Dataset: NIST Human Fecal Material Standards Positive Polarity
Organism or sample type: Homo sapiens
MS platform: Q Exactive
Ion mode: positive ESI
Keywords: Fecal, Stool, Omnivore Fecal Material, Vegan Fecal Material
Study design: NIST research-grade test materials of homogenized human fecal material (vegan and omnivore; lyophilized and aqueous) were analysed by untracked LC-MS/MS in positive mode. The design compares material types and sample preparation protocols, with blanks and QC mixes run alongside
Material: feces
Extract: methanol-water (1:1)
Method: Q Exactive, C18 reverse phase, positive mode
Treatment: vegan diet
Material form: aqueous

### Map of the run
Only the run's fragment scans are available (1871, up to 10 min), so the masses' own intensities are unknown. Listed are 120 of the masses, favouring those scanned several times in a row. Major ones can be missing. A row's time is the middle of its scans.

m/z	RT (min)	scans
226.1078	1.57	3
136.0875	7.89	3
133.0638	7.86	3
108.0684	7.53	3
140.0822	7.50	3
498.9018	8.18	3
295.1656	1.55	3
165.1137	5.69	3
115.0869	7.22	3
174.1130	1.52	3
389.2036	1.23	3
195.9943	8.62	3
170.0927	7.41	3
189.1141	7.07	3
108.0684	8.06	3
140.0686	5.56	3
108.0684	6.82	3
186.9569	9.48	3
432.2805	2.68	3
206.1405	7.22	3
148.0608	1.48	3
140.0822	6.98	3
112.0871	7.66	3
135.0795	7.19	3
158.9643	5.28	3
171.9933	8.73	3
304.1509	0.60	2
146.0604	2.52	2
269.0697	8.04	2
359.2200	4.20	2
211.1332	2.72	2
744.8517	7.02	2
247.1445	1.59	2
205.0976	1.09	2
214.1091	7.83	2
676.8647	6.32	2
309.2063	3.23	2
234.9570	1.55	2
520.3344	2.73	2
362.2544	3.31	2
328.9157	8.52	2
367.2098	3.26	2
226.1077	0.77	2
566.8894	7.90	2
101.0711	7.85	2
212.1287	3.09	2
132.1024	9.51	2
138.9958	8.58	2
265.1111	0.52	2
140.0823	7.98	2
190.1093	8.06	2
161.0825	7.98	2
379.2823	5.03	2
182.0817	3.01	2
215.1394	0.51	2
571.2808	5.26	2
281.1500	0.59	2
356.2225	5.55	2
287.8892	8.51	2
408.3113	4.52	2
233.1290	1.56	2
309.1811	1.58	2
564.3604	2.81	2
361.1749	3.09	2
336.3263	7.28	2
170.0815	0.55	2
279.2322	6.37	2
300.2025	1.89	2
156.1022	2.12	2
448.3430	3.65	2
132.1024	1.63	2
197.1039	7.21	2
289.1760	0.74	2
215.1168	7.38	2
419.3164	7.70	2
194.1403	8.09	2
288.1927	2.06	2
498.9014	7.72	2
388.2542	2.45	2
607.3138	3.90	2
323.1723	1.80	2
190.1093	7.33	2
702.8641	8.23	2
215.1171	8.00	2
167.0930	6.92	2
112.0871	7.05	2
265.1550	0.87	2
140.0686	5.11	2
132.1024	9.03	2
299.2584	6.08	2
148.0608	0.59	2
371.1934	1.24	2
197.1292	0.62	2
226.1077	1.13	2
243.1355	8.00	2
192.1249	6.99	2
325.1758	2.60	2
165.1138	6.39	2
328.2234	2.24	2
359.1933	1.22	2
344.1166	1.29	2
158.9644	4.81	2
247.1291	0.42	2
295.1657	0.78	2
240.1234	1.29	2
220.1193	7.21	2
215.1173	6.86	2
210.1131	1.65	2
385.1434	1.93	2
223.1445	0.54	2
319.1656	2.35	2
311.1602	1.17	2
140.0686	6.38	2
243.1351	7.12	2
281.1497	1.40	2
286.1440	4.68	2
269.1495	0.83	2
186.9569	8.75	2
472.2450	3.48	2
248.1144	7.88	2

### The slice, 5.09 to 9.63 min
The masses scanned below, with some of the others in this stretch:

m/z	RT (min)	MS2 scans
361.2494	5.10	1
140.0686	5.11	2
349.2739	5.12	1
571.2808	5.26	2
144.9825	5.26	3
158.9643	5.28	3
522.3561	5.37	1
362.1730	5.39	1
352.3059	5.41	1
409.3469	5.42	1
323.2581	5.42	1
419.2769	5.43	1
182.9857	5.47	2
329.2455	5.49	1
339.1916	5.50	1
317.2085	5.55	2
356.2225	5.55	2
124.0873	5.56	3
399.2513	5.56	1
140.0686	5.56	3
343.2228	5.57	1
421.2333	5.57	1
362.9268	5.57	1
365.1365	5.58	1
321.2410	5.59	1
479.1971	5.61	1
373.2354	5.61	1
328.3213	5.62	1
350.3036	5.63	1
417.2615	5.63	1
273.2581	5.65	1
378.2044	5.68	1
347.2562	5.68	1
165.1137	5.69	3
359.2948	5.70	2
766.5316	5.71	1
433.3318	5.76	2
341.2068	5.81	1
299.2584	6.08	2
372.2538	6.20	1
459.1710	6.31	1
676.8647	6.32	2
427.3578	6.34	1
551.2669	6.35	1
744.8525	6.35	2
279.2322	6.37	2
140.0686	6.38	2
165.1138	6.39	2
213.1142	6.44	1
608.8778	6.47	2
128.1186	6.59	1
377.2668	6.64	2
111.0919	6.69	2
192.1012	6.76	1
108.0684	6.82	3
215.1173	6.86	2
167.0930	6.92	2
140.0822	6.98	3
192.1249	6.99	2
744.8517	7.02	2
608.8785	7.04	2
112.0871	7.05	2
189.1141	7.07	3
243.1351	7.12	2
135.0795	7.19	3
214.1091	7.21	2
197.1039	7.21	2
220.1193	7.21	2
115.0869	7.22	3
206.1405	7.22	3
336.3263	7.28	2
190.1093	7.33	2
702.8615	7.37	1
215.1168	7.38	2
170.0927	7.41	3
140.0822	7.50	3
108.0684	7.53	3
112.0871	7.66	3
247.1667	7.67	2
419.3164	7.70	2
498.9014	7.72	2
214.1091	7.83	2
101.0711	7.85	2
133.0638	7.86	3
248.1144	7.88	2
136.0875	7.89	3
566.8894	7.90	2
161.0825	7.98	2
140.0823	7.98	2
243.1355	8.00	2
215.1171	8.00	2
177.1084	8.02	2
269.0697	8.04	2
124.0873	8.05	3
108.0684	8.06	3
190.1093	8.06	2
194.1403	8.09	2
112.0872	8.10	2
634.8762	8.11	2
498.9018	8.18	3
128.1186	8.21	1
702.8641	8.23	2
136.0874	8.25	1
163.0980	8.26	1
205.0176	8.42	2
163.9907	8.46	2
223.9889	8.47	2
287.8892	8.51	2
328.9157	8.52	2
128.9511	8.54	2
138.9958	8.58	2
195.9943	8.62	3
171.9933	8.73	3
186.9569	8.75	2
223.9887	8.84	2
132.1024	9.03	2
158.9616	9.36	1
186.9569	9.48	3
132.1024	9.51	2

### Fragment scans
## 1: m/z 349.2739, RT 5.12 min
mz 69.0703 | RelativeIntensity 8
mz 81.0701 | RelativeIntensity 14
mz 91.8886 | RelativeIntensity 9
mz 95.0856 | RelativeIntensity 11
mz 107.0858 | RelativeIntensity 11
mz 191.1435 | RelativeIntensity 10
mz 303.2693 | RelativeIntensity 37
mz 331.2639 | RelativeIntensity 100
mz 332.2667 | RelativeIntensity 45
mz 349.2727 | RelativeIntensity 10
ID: Likely formula C22H36O3 ([M+H]+, ion C22H37O3+). Confidence 0.78.
Assigned peaks:
- 69.0703 C5H9+
- 81.0701 C6H9+
- 95.0856 C7H11+
- 107.0858 C8H11+
- 191.1435 C13H19O+ (loss of C9H18O2)
- 303.2693 C21H35O+ (loss of CH2O2)
- 331.2639 C22H35O2+ (loss of H2O)
- 349.2727 C22H37O3+ precursor

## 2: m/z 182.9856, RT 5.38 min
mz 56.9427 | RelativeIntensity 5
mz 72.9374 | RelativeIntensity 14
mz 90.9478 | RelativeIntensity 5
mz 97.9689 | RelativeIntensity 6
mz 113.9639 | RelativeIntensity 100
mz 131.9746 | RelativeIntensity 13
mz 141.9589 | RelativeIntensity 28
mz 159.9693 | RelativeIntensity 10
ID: Reads as inorganic or metal-containing ion. Confidence 0.80.

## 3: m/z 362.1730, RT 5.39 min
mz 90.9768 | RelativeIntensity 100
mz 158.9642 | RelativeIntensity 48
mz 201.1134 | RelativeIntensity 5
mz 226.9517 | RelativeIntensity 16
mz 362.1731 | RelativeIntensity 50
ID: Ion formula C21H25NNaO3+; adduct and structure open. Another ion of the same compound would help confirm this. Some main peaks are unassigned, so the spectrum may be mixed.

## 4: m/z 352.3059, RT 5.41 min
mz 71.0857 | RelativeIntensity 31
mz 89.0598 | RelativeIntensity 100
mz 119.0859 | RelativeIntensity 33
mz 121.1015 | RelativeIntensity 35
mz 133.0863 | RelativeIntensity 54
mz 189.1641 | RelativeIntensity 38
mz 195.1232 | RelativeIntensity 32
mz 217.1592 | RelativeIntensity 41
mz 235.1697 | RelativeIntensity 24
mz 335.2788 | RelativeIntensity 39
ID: Ion formula probably C18H42NO5+. Confidence 0.64.
Assigned peaks:
- 71.0857 C5H11+
- 119.0859 C9H11+
- 121.1015 C9H13+
- 189.1641 C14H21+
- 195.1232 C8H19O5+ (loss of C10H23N)
Possible structures for C18H38O5 [M+NH4]+ (probability):
- 2-[2-[2-(2-decoxyethoxy)ethoxy]ethoxy]ethanol, CCCCCCCCCCOCCOCCOCCOCCO, p=0.43
- other, p=0.57

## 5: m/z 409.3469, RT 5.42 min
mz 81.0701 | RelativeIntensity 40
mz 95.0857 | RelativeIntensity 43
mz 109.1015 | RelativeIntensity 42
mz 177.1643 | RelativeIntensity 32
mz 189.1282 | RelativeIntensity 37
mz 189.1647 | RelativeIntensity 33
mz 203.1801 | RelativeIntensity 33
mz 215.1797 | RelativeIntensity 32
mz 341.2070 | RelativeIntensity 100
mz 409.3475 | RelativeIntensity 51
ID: Ion formula C29H45O+; adduct and structure open. Another ion of the same compound would help confirm this. Confidence 0.91.
Assigned peaks:
- 81.0701 C6H9+
- 95.0857 C7H11+
- 109.1015 C8H13+
- 177.1643 C13H21+
- 189.1282 C13H17O+
- 189.1647 C14H21+
- 203.1801 C15H23+
- 215.1797 C16H23+ (loss of C13H22O)
- 409.3475 C29H45O+ precursor

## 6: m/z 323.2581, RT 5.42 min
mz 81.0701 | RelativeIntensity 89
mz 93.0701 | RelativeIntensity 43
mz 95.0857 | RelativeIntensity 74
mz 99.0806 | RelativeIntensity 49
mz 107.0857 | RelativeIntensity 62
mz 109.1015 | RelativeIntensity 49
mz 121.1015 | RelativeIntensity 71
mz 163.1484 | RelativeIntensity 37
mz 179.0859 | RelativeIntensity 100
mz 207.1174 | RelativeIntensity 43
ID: Ion formula C20H35O3+; adduct and structure open. Confidence 1.00.
Assigned peaks:
- 81.0701 C6H9+
- 93.0701 C7H9+
- 95.0857 C7H11+
- 99.0806 C6H11O+
- 107.0857 C8H11+
- 109.1015 C8H13+
- 121.1015 C9H13+
- 163.1484 C12H19+ (loss of C8H16O3)

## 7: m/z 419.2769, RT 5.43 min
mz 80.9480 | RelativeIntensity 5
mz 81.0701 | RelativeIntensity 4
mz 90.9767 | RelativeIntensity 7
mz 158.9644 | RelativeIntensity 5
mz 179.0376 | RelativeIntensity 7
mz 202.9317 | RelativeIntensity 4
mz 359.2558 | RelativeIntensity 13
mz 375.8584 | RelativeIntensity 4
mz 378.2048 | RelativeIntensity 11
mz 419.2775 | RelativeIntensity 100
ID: Ion formula C23H40NaO5+; adduct and structure open. This scan alone may not settle the call.

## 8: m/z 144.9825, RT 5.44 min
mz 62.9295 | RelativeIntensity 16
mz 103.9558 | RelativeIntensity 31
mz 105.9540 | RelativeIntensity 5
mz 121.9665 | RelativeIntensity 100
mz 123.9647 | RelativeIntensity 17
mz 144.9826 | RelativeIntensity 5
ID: Reads as inorganic or metal-containing ion. Confidence 0.80.

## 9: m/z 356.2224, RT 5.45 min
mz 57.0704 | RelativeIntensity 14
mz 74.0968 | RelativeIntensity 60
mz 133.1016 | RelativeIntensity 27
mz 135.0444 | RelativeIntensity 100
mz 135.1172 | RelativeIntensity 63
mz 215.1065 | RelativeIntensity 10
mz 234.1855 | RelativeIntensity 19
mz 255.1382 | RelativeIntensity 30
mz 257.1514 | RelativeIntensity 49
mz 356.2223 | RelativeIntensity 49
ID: Ion formula C22H30NO3+; adduct and structure open. Confidence 1.00. Likely class: Benzodioxoles.
Assigned peaks:
- 57.0704 C4H9+
- 74.0968 C4H12N+
- 133.1016 C10H13+
- 135.0444 C8H7O2+
- 135.1172 C10H15+
- 215.1065 C14H15O2+ (loss of C8H15NO)
- 234.1855 C15H24NO+ (loss of C7H6O2)
- 255.1382 C17H19O2+ (loss of C5H11NO)
- 356.2223 C22H30NO3+ precursor

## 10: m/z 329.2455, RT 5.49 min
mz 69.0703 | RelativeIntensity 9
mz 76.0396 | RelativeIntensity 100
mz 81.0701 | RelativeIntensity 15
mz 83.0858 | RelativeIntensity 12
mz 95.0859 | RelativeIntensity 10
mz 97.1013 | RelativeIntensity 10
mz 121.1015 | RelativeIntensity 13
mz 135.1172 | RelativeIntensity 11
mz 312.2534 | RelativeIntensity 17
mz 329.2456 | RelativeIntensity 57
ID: By mass alone: 135.1172 C10H15+, 121.1015 C9H13+, 97.1013 C7H13+, 95.0859 C7H11+, 83.0858 C6H11+, 81.0701 C6H9+, 76.0396 C2H6NO2+, 69.0703 C5H9+.

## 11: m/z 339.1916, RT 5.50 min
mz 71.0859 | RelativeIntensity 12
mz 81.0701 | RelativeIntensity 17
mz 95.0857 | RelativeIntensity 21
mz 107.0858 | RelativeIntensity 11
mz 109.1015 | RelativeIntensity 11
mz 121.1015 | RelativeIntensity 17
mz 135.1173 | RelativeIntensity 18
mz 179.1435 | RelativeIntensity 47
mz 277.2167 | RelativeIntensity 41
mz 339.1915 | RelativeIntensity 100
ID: By mass alone: 135.1173 C10H15+, 121.1015 C9H13+, 109.1015 C8H13+, 107.0858 C8H11+, 95.0857 C7H11+, 81.0701 C6H9+, 71.0859 C5H11+.

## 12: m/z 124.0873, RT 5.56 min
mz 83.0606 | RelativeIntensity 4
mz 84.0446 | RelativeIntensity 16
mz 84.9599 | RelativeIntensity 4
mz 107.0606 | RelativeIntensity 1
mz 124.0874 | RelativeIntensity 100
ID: Ion formula probably C6H10N3+.

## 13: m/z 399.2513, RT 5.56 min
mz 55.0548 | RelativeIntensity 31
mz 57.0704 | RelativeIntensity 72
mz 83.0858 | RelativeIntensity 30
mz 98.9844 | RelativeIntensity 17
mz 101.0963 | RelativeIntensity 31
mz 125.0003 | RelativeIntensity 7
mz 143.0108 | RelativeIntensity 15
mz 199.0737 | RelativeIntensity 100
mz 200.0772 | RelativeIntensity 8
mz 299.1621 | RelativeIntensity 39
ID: [M+H]+ of C18H39O7P: Tri(butoxyethyl)phosphate, CCCCOCCOP(=O)(OCCOCCCC)OCCOCCCC. Confidence 0.97. Likely class: Organic phosphoric acids and derivatives.
Assigned peaks:
- 55.0548 C4H7+
- 57.0704 C4H9+ (*CCCC)
- 83.0858 C6H11+
- 98.9844 H4O4P+
- 101.0963 C6H13O+ (*CCOCCCC)
- 125.0003 C2H6O4P+
- 143.0108 C2H8O5P+
- 199.0737 C6H16O5P+
- 299.1621 C12H28O6P+ (*OP(=O)(OCCOCCCC)OCCOCCCC)
Possible structures for C18H39O7P [M+H]+ (probability):
- Tri(butoxyethyl)phosphate, CCCCOCCOP(=O)(OCCOCCCC)OCCOCCCC, p=0.97
- other, p=0.03

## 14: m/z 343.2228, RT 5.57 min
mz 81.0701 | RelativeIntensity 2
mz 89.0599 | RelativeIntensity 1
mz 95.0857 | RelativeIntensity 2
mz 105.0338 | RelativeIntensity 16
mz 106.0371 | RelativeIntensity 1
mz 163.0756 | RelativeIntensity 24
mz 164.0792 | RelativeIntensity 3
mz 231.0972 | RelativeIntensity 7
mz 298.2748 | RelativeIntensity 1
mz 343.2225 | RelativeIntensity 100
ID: Ion formula probably C17H31N2O5+. This scan alone may not settle the call. Confidence 0.69.
Assigned peaks:
- 81.0701 C6H9+
- 95.0857 C7H11+
- 105.0338 C7H5O+
- 163.0756 C10H11O2+
- 231.0972 C9H15N2O5+ (loss of C8H16)
- 343.2225 C17H31N2O5+ precursor

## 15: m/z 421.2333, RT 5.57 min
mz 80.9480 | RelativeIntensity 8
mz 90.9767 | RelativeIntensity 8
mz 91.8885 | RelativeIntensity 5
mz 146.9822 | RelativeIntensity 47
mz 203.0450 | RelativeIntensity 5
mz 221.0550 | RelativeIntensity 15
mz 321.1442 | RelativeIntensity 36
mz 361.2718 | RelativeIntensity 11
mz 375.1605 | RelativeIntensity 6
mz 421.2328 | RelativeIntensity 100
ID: Appears at about the same time as scan 13, and together they fit one molecule, C18H39O7P, as [M+H]+ there and [M+Na]+ here. [M+Na]+ of C18H39O7P; probably Tri(butoxyethyl)phosphate, CCCCOCCOP(=O)(OCCOCCCC)OCCOCCCC or a near isomer. Confidence 0.77. Likely class: Organic phosphoric acids and derivatives. This scan alone may not settle the call.
Assigned peaks:
- 146.9822 C2H5NaO4P+
- 203.0450 C6H13NaO4P+
- 221.0550 C6H15NaO5P+
- 321.1442 C12H27NaO6P+ (loss of C6H12O)
- 421.2328 C18H39NaO7P+ precursor
Possible structures for C18H39O7P [M+Na]+ (probability):
- Tri(butoxyethyl)phosphate, CCCCOCCOP(=O)(OCCOCCCC)OCCOCCCC, p=0.42
- other, p=0.58

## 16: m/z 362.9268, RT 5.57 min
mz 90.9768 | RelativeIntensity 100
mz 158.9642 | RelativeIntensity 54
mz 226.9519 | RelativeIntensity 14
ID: Reads as salt cluster ion. Confidence 0.94.

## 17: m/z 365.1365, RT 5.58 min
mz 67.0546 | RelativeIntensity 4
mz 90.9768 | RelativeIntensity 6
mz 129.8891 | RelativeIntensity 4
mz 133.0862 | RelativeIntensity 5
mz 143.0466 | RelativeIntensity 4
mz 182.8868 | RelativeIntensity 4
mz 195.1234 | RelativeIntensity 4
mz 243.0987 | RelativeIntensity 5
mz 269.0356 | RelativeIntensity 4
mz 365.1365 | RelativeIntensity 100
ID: Ion formula C20H22NaO5+; adduct and structure open. Another ion of the same compound would help confirm this.

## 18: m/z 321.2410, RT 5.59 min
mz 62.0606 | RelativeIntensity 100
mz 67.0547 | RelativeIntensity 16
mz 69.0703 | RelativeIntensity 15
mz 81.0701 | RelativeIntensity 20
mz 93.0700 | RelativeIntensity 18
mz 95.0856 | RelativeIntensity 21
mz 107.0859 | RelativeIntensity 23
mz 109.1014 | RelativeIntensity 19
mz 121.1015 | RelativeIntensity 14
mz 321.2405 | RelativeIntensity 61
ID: Ion formula C18H34NaO3+; adduct and structure open. Confidence 0.91.
Assigned peaks:
- 67.0547 C5H7+
- 69.0703 C5H9+
- 81.0701 C6H9+
- 93.0700 C7H9+
- 95.0856 C7H11+
- 107.0859 C8H11+
- 109.1014 C8H13+
- 121.1015 C9H13+
- 321.2405 C18H34NaO3+ precursor
Possible structures for C18H34O3 [M+Na]+ (probability):
- FA 18:1+1O, CCCCCCCCC1OC1CCCCCCCC(=O)O, p=0.28
- other, p=0.72

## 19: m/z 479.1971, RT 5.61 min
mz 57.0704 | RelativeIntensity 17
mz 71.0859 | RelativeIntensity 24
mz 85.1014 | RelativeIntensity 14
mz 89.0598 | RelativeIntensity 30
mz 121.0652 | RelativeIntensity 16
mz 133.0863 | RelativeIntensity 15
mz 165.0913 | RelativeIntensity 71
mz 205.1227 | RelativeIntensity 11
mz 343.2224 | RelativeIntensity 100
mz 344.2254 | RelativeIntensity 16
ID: By mass alone: 133.0863 C6H13O3+, 121.0652 C8H9O+, 89.0598 C4H9O2+, 85.1014 C6H13+, 71.0859 C5H11+, 57.0704 C4H9+. Possible markers: 89.0598 (polyethylene glycol unit).

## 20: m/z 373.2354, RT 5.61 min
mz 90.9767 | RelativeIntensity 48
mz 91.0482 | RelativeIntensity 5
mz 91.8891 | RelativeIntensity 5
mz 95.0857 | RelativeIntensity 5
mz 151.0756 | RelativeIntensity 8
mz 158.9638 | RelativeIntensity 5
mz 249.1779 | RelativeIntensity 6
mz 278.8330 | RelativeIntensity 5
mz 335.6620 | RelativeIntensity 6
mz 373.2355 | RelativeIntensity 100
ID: Ion formula C21H34NaO4+; adduct and structure open. Another ion of the same compound would help confirm this.

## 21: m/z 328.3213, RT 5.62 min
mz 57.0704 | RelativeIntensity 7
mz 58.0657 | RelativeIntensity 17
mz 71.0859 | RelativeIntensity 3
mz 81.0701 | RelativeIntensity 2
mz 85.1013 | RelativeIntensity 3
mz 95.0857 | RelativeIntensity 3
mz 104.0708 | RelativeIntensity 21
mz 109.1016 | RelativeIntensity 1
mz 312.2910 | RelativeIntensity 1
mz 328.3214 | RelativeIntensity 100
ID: [M+H]+ of C20H41NO2; probably carboxymethyl-hexadecyl-dimethylazanium, CCCCCCCCCCCCCCCC[N+](C)(C)CC(=O)[O-] or a near isomer. Confidence 0.79. Likely class: Carboxylic acids and derivatives.
Assigned peaks:
- 57.0704 C4H9+
- 58.0657 C3H8N+
- 71.0859 C5H11+
- 81.0701 C6H9+
- 85.1013 C6H13+
- 95.0857 C7H11+
- 104.0708 C4H10NO2+
- 109.1016 C8H13+
- 312.2910 C19H38NO2+ (loss of CH4)
- 328.3214 C20H42NO2+ precursor

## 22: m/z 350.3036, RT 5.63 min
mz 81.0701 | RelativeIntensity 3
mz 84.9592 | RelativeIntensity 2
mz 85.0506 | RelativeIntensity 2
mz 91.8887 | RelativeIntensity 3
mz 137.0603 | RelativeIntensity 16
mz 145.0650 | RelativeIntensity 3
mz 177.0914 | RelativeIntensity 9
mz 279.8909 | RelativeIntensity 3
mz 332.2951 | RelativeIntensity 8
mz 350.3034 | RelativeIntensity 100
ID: Comes out with scan 21, and the two masses fit one molecule, C20H41NO2, as [M+H]+ there and [M+Na]+ here. The ion is then C20H41NNaO2+.

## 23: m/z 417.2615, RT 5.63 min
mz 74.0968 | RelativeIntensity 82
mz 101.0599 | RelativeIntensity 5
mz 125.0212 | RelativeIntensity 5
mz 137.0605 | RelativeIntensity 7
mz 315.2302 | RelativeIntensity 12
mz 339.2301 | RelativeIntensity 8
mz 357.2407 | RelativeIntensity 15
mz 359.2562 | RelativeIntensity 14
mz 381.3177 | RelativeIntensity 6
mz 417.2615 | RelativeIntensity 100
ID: Ion formula probably C23H38NaO5+. This scan alone may not settle the call.

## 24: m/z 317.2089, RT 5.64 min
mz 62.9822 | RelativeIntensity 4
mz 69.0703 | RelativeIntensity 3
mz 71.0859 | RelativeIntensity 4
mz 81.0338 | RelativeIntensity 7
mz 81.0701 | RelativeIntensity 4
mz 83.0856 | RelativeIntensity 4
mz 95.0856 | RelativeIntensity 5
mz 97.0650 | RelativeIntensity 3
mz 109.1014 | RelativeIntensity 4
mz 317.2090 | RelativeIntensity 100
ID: Likely formula C18H30O3 ([M+Na]+, ion C18H30NaO3+). This scan alone may not settle the call. Confidence 0.82.
Assigned peaks:
- 69.0703 C5H9+
- 71.0859 C5H11+
- 81.0338 C5H5O+
- 81.0701 C6H9+
- 83.0856 C6H11+
- 95.0856 C7H11+
- 97.0650 C6H9O+
- 109.1014 C8H13+
- 317.2090 C18H30NaO3+ precursor

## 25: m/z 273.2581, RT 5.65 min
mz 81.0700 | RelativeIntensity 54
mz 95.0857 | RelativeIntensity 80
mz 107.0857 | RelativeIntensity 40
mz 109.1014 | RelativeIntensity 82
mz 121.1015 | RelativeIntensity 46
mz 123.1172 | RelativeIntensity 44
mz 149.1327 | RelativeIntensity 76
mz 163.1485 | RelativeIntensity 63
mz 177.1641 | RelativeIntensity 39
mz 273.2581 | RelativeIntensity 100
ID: By mass alone: 163.1485 C12H19+, 149.1327 C11H17+, 123.1172 C9H15+, 121.1015 C9H13+, 109.1014 C8H13+, 107.0857 C8H11+, 95.0857 C7H11+, 81.0700 C6H9+.

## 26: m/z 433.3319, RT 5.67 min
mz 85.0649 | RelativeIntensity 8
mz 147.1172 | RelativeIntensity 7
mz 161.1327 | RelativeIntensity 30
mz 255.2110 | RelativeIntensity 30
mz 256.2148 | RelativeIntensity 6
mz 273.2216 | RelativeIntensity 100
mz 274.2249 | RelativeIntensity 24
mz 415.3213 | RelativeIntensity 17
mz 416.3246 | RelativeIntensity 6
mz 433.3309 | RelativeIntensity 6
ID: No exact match. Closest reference: Tigogenin, CC1CCC2(OC1)OC1CC3C4CCC5CC(O)CCC5(C)C4CCC3(C)C1C2C ([M+H]+ 417.3363), shifted by +15.9949 (+O). 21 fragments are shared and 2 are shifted. Ion C27H45O4+, neutral C27H44O4. The link is tentative.
Assigned peaks:
- 85.0649 C5H9O+
- 147.1172 C11H15+
- 161.1327 C12H17+
- 255.2110 C19H27+ (loss of C8H18O4)
- 273.2216 C19H29O+ (loss of C8H16O3)
- 433.3309 C27H45O4+ precursor

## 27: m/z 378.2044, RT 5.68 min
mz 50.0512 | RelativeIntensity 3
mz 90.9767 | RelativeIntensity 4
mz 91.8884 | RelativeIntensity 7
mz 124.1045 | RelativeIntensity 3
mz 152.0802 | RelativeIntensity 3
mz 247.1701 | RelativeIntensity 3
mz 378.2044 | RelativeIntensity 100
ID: Ion formula C22H29NNaO3+; adduct and structure open. Another ion of the same compound would help confirm this.

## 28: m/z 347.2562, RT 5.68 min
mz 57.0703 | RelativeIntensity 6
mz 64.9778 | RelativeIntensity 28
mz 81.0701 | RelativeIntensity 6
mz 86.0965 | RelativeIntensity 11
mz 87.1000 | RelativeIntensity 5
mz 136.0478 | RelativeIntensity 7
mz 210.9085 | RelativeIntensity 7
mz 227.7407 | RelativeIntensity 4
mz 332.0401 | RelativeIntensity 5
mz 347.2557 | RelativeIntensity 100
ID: By mass alone: 86.0965 C5H12N+, 81.0701 C6H9+, 57.0703 C4H9+. Possible markers: 86.0965 (leucine or isoleucine immonium).

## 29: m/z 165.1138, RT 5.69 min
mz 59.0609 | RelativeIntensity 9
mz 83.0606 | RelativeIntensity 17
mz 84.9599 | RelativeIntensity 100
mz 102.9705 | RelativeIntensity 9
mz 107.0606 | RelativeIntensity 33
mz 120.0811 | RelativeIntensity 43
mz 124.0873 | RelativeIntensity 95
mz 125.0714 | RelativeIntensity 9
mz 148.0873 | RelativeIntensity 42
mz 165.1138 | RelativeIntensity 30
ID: Ion formula C8H13N4+; adduct and structure open. Confidence 1.00.
Assigned peaks:
- 59.0609 C2H7N2+ (loss of C6H6N2)
- 83.0606 C4H7N2+ (loss of C4H6N2)
- 107.0606 C6H7N2+ (loss of C2H6N2)
- 124.0873 C6H10N3+ (loss of C2H3N)
- 148.0873 C8H10N3+ (loss of NH3)
- 165.1138 C8H13N4+ precursor

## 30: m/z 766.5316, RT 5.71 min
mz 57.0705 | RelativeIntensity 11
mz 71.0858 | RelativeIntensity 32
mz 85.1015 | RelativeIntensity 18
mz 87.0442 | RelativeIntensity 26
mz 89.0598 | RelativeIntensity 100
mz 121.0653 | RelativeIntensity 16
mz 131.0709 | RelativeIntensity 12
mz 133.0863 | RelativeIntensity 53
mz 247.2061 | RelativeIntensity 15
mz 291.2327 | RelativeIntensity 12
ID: [M+NH4]+ of C39H72O13; a weak lead is CCCCCCCCCc1ccc(OCCOCCOCCOCCOCCOCCOCCOCCOCCOCCOCCOCCO)cc1 or something close to it. Confidence 0.53. Likely class: Phenol ethers.
Assigned peaks:
- 57.0705 C4H9+
- 71.0858 C5H11+
- 85.1015 C6H13+
- 87.0442 C4H7O2+
- 89.0598 C4H9O2+
- 121.0653 C8H9O+
- 131.0709 C6H11O3+
- 133.0863 C6H13O3+
- 247.2061 C17H27O+
- 291.2327 C19H31O2+
Possible structures for C39H72O13 [M+NH4]+ (probability):
- CCCCCCCCCc1ccc(OCCOCCOCCOCCOCCOCCOCCOCCOCCOCCOCCOCCO)cc1, p=0.34
- CCCCCCC(C)(C)c1ccc(OCCOCCOCCOCCOCCOCCOCCOCCOCCOCCOCCOCCO)cc1, p=0.10
- CCC(C)CCC(CC)c1ccc(OCCOCCOCCOCCOCCOCCOCCOCCOCCOCCOCCOCCO)cc1, p=0.06
- CCCCC(CCCC)c1ccc(OCCOCCOCCOCCOCCOCCOCCOCCOCCOCCOCCOCCO)cc1, p=0.03
- other, p=0.47

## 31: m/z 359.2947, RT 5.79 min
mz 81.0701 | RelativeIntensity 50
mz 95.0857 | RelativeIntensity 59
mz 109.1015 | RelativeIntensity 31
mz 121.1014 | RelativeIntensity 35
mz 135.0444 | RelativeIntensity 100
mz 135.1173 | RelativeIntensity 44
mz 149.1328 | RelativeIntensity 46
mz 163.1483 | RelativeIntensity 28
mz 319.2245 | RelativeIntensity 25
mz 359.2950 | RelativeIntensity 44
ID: Level 4: C24H39O2+.
Assigned peaks:
- 81.0701 C6H9+
- 95.0857 C7H11+
- 109.1015 C8H13+
- 121.1014 C9H13+
- 135.0444 C8H7O2+
- 135.1173 C10H15+
- 149.1328 C11H17+
- 163.1483 C12H19+ (loss of C12H20O2)
- 359.2950 C24H39O2+ precursor

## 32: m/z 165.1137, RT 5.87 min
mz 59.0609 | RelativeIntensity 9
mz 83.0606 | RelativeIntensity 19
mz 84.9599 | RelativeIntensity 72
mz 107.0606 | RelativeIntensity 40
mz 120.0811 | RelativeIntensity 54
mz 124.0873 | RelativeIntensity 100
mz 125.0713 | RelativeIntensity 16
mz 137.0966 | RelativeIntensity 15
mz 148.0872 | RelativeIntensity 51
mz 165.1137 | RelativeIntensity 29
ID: Ion formula C8H13N4+; adduct and structure open. Confidence 1.00.
Assigned peaks:
- 59.0609 C2H7N2+ (loss of C6H6N2)
- 83.0606 C4H7N2+ (loss of C4H6N2)
- 107.0606 C6H7N2+ (loss of C2H6N2)
- 124.0873 C6H10N3+ (loss of C2H3N)
- 148.0872 C8H10N3+ (loss of NH3)
- 165.1137 C8H13N4+ precursor

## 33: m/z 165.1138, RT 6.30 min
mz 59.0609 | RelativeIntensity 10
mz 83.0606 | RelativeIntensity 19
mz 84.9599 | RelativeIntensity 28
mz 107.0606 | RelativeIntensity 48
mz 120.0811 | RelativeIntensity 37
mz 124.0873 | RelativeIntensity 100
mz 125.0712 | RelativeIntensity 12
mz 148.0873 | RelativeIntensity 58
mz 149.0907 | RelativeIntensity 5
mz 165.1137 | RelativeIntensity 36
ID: Ion formula C8H13N4+; adduct and structure open. Confidence 1.00.
Assigned peaks:
- 59.0609 C2H7N2+ (loss of C6H6N2)
- 83.0606 C4H7N2+ (loss of C4H6N2)
- 107.0606 C6H7N2+ (loss of C2H6N2)
- 124.0873 C6H10N3+ (loss of C2H3N)
- 148.0873 C8H10N3+ (loss of NH3)
- 165.1137 C8H13N4+ precursor

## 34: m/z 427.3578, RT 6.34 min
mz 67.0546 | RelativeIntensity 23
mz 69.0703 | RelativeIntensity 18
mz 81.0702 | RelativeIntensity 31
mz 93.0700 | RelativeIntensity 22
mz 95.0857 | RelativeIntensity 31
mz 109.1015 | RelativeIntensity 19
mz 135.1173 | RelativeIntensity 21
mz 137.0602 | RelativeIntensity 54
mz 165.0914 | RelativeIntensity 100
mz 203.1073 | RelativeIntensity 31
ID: Ion formula C29H47O2+; adduct and structure open. Confidence 0.98. Likely class: Prenol lipids.
Assigned peaks:
- 67.0546 C5H7+
- 69.0703 C5H9+
- 81.0702 C6H9+
- 93.0700 C7H9+
- 95.0857 C7H11+
- 109.1015 C8H13+
- 135.1173 C10H15+
- 137.0602 C8H9O2+
- 165.0914 C10H13O2+
- 203.1073 C13H15O2+

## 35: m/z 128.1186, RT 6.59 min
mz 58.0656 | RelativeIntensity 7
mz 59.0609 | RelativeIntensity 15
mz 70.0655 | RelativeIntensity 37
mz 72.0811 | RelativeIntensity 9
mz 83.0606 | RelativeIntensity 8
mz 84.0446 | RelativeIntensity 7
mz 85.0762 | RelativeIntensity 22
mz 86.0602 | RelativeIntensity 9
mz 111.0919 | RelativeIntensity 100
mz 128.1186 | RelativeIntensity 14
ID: Ion formula C6H14N3+; adduct and structure open. Confidence 1.00.
Assigned peaks:
- 58.0656 C3H8N+ (loss of C3H6N2)
- 59.0609 C2H7N2+ (loss of C4H7N)
- 70.0655 C4H8N+ (loss of C2H6N2)
- 72.0811 C4H10N+ (loss of C2H4N2)
- 83.0606 C4H7N2+ (loss of C2H7N)
- 85.0762 C4H9N2+ (loss of C2H5N)
- 111.0919 C6H11N2+ (loss of NH3)
- 128.1186 C6H14N3+ precursor
Possible structures for C6H13N3 [M+H]+ (probability):
- 2-(2-methyl-4,5-dihydroimidazol-1-yl)ethanamine, CC1=NCCN1CCN, p=0.10
- other, p=0.90

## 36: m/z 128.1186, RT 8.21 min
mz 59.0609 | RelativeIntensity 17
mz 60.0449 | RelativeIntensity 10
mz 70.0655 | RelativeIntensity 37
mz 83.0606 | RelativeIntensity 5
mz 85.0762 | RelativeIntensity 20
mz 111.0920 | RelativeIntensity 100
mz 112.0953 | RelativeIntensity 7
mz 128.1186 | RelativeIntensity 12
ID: Ion formula C6H14N3+; adduct and structure open. Confidence 1.00.
Assigned peaks:
- 59.0609 C2H7N2+ (loss of C4H7N)
- 70.0655 C4H8N+ (loss of C2H6N2)
- 83.0606 C4H7N2+ (loss of C2H7N)
- 85.0762 C4H9N2+ (loss of C2H5N)
- 111.0920 C6H11N2+ (loss of NH3)
- 128.1186 C6H14N3+ precursor
Possible structures for C6H13N3 [M+H]+ (probability):
- 2-(2-methyl-4,5-dihydroimidazol-1-yl)ethanamine, CC1=NCCN1CCN, p=0.10
- other, p=0.90

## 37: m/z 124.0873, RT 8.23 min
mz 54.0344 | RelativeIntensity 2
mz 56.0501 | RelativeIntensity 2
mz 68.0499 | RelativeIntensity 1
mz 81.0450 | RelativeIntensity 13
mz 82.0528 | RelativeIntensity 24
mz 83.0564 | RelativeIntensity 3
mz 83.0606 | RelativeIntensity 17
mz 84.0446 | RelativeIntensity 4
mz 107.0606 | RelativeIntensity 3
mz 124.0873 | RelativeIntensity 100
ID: Ion formula C6H10N3+; adduct and structure open. Confidence 1.00.
Assigned peaks:
- 54.0344 C3H4N+ (loss of C3H6N2)
- 56.0501 C3H6N+ (loss of C3H4N2)
- 68.0499 C4H6N+ (loss of C2H4N2)
- 81.0450 C4H5N2+ (loss of C2H5N)
- 83.0606 C4H7N2+ (loss of C2H3N)
- 107.0606 C6H7N2+ (loss of NH3)
- 124.0873 C6H10N3+ precursor

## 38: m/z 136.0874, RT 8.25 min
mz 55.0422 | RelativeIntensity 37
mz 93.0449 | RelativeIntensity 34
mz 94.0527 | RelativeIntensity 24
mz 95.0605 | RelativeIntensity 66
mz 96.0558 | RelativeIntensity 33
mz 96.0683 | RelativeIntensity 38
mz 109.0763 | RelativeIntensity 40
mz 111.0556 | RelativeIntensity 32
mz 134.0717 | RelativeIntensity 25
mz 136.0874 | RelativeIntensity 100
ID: Ion formula C7H10N3+; adduct and structure open. Confidence 0.94.
Assigned peaks:
- 93.0449 C5H5N2+ (loss of C2H5N)
- 94.0527 C5H6N2+•
- 95.0605 C5H7N2+ (loss of C2H3N)
- 96.0558 C4H6N3+ (loss of C3H4)
- 109.0763 C6H9N2+ (loss of HCN)
- 136.0874 C7H10N3+ precursor

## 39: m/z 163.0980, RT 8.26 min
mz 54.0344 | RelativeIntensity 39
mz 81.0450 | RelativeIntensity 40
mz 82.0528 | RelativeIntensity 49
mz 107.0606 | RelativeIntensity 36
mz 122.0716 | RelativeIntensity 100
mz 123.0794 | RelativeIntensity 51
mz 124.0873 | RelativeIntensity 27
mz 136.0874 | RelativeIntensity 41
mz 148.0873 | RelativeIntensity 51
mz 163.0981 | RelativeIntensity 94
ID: Ion formula C8H11N4+; adduct and structure open. Confidence 1.00.
Assigned peaks:
- 54.0344 C3H4N+ (loss of C5H7N3)
- 81.0450 C4H5N2+ (loss of C4H6N2)
- 107.0606 C6H7N2+ (loss of C2H4N2)
- 122.0716 C6H8N3+ (loss of C2H3N)
- 123.0794 C6H9N3+•
- 124.0873 C6H10N3+ (loss of C2HN)
- 136.0874 C7H10N3+ (loss of HCN)
- 163.0981 C8H11N4+ precursor

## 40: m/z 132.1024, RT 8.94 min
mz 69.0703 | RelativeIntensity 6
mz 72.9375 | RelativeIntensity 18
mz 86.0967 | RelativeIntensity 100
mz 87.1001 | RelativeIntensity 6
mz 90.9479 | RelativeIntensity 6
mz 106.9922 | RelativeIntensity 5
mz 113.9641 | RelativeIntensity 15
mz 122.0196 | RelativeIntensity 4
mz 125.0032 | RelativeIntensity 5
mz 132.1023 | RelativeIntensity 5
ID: Likely formula C6H13NO2 ([M+H]+, ion C6H14NO2+). Confidence 0.99. Likely class: Carboxylic acids and derivatives.
Assigned peaks:
- 69.0703 C5H9+ (loss of CH5NO2)
- 86.0967 C5H12N+ (loss of CH2O2)
- 132.1023 C6H14NO2+ precursor
Possible structures for C6H13NO2 [M+H]+ (probability):
- Leucine, CC(C)CC(N)C(=O)O, p=0.15
- Isoleucine, CCC(C)C(N)C(=O)O, p=0.12
- Norleucine, CCCCC(N)C(=O)O, p=0.05
- other, p=0.68

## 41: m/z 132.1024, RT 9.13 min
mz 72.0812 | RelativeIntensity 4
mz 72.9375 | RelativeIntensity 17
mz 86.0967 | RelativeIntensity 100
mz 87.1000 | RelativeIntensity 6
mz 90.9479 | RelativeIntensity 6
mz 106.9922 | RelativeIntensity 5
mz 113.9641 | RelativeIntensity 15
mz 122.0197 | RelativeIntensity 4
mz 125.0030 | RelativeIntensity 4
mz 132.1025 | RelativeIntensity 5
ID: Likely formula C6H13NO2 ([M+H]+, ion C6H14NO2+). Confidence 0.99. Likely class: Carboxylic acids and derivatives.
Assigned peaks:
- 86.0967 C5H12N+ (loss of CH2O2)
- 132.1025 C6H14NO2+ precursor
Possible structures for C6H13NO2 [M+H]+ (probability):
- Leucine, CC(C)CC(N)C(=O)O, p=0.15
- Isoleucine, CCC(C)C(N)C(=O)O, p=0.12
- Norleucine, CCCCC(N)C(=O)O, p=0.05
- other, p=0.68

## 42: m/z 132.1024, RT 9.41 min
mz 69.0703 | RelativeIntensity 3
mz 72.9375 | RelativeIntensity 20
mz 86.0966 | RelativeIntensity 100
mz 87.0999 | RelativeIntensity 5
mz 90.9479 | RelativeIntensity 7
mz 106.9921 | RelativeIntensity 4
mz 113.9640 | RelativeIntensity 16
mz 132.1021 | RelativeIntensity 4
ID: Likely formula C6H13NO2 ([M+H]+, ion C6H14NO2+). Confidence 0.99. Likely class: Carboxylic acids and derivatives.
Assigned peaks:
- 86.0966 C5H12N+ (loss of CH2O2)
- 132.1021 C6H14NO2+ precursor
Possible structures for C6H13NO2 [M+H]+ (probability):
- Leucine, CC(C)CC(N)C(=O)O, p=0.15
- Isoleucine, CCC(C)C(N)C(=O)O, p=0.12
- Norleucine, CCCCC(N)C(=O)O, p=0.05
- other, p=0.68

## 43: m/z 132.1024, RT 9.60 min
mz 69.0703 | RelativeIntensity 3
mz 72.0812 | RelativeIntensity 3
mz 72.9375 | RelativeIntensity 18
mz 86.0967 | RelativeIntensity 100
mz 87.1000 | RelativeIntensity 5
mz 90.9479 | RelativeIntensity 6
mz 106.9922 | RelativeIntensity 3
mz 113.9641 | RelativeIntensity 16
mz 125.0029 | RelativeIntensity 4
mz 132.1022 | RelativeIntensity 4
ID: Likely formula C6H13NO2 ([M+H]+, ion C6H14NO2+). Confidence 0.99. Likely class: Carboxylic acids and derivatives.
Assigned peaks:
- 86.0967 C5H12N+ (loss of CH2O2)
- 132.1022 C6H14NO2+ precursor
Possible structures for C6H13NO2 [M+H]+ (probability):
- Leucine, CC(C)CC(N)C(=O)O, p=0.15
- Isoleucine, CCC(C)C(N)C(=O)O, p=0.12
- Norleucine, CCCCC(N)C(=O)O, p=0.05
- other, p=0.68

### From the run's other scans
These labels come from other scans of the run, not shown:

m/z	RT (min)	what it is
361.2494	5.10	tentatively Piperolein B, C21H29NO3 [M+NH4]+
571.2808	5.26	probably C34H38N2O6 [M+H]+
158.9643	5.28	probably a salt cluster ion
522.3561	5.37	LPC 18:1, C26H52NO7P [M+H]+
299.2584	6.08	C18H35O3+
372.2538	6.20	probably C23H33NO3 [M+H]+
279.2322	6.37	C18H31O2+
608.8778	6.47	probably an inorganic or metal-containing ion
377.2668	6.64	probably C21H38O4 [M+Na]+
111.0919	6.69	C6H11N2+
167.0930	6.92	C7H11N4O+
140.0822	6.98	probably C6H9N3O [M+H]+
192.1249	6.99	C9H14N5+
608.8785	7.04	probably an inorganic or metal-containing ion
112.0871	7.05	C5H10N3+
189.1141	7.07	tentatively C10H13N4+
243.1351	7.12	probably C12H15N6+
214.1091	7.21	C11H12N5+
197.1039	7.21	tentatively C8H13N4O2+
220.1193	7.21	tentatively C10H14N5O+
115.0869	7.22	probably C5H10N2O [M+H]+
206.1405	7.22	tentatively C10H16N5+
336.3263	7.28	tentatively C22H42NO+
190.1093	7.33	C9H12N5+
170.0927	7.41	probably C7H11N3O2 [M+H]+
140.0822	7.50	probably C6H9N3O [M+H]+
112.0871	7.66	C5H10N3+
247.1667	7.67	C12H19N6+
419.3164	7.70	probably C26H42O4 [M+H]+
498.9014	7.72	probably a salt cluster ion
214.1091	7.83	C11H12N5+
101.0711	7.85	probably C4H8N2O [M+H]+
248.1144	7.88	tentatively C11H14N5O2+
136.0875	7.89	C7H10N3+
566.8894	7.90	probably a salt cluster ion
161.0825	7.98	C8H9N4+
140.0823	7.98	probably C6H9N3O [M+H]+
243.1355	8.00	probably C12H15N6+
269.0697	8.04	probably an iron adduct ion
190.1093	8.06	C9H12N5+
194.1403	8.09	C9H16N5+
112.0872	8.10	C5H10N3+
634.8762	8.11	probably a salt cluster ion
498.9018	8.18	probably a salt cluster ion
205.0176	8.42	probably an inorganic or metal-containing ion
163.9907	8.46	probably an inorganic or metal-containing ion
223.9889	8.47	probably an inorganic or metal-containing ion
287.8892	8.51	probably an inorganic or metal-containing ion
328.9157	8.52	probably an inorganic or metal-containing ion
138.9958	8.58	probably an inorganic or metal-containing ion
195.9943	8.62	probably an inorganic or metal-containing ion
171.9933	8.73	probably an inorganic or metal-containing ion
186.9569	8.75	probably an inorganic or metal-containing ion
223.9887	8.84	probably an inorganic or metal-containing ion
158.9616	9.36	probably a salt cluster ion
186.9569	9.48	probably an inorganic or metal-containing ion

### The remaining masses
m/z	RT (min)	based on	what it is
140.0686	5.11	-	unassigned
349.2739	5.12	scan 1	probably C22H36O3 [M+H]+
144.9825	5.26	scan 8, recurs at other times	probably an inorganic or metal-containing ion (perhaps background, or a peak's tail)
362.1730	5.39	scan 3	probably C21H25NNaO3+ (the spectrum may be mixed)
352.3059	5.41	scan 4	tentatively C18H42NO5+
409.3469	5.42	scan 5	probably C29H45O+
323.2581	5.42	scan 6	C20H35O3+
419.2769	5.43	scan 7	probably C23H40NaO5+
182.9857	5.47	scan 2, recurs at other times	probably an inorganic or metal-containing ion (perhaps background, or a peak's tail)
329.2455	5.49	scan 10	unassigned
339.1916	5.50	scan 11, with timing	probably [M+2Na-H]+ of the molecule that gives 317.2085 (C18H30O3)
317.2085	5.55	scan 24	probably C18H30O3 [M+Na]+
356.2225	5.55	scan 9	C22H30NO3+
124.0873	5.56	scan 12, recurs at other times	tentatively C6H10N3+ (perhaps background, or a peak's tail)
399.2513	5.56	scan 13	Tri(butoxyethyl)phosphate, C18H39O7P [M+H]+, usually a lab contaminant
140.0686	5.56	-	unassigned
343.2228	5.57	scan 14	tentatively C17H31N2O5+
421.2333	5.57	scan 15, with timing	probably [M+Na]+ of the molecule that gives 399.2513 (Tri(butoxyethyl)phosphate), usually a lab contaminant
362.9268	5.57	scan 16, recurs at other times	probably a salt cluster ion (perhaps background, or a peak's tail)
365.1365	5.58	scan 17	probably C20H22NaO5+
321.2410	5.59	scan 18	C18H34NaO3+
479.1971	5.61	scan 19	unassigned
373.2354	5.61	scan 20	probably C21H34NaO4+
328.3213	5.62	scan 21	likely carboxymethyl-hexadecyl-dimethylazanium or an isomer, C20H41NO2 [M+H]+, usually a lab contaminant
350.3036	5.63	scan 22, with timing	probably [M+Na]+ of the molecule that gives 328.3213 (likely carboxymethyl-hexadecyl-dimethylazanium or an isomer), usually a lab contaminant
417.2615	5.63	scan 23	tentatively C23H38NaO5+
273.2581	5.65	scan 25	unassigned
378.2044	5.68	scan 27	probably C22H29NNaO3+
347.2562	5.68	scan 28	unassigned
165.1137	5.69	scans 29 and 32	C8H13N4+
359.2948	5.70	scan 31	C24H39O2+
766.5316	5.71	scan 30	tentatively CCCCCCCCCc1ccc(OCCOCCOCCOCCOCCOCCOCCOCCOCCOCCOCCOCCO)cc1 or an isomer, C39H72O13 [M+NH4]+, usually a lab contaminant
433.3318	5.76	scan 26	probably C27H44O4 [M+H]+
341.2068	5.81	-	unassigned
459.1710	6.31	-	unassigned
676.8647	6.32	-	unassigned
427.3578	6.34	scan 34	C29H47O2+
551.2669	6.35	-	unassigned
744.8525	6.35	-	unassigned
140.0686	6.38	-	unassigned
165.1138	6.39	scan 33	C8H13N4+
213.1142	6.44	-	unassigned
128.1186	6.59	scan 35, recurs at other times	C6H14N3+ (perhaps background, or a peak's tail)
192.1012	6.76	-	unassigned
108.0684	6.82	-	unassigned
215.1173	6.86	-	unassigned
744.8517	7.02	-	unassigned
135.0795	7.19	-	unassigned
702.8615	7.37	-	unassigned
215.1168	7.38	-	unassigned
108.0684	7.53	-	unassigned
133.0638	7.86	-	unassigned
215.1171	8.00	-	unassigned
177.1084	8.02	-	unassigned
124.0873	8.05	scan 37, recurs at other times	C6H10N3+ (perhaps background, or a peak's tail)
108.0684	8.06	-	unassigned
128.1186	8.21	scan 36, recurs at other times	C6H14N3+ (perhaps background, or a peak's tail)
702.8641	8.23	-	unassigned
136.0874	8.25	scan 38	C7H10N3+
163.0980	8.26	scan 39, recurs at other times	C8H11N4+ (perhaps background, or a peak's tail)
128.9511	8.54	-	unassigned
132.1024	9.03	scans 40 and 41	probably C6H13NO2 [M+H]+
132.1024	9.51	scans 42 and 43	probably C6H13NO2 [M+H]+

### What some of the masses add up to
- At 5.55 min, 2 masses probably come from one molecule, C18H30O3: 317.2085 [M+Na]+ and 339.1916 [M+2Na-H]+.
- At 5.56 min, 2 masses probably come from one molecule, Tri(butoxyethyl)phosphate (C18H39O7P), usually a lab contaminant: 399.2513 [M+H]+ and 421.2333 [M+Na]+.
- At 5.62 min, 2 masses probably come from one molecule, likely carboxymethyl-hexadecyl-dimethylazanium or an isomer (C20H41NO2), usually a lab contaminant: 328.3213 [M+H]+ and 350.3036 [M+Na]+.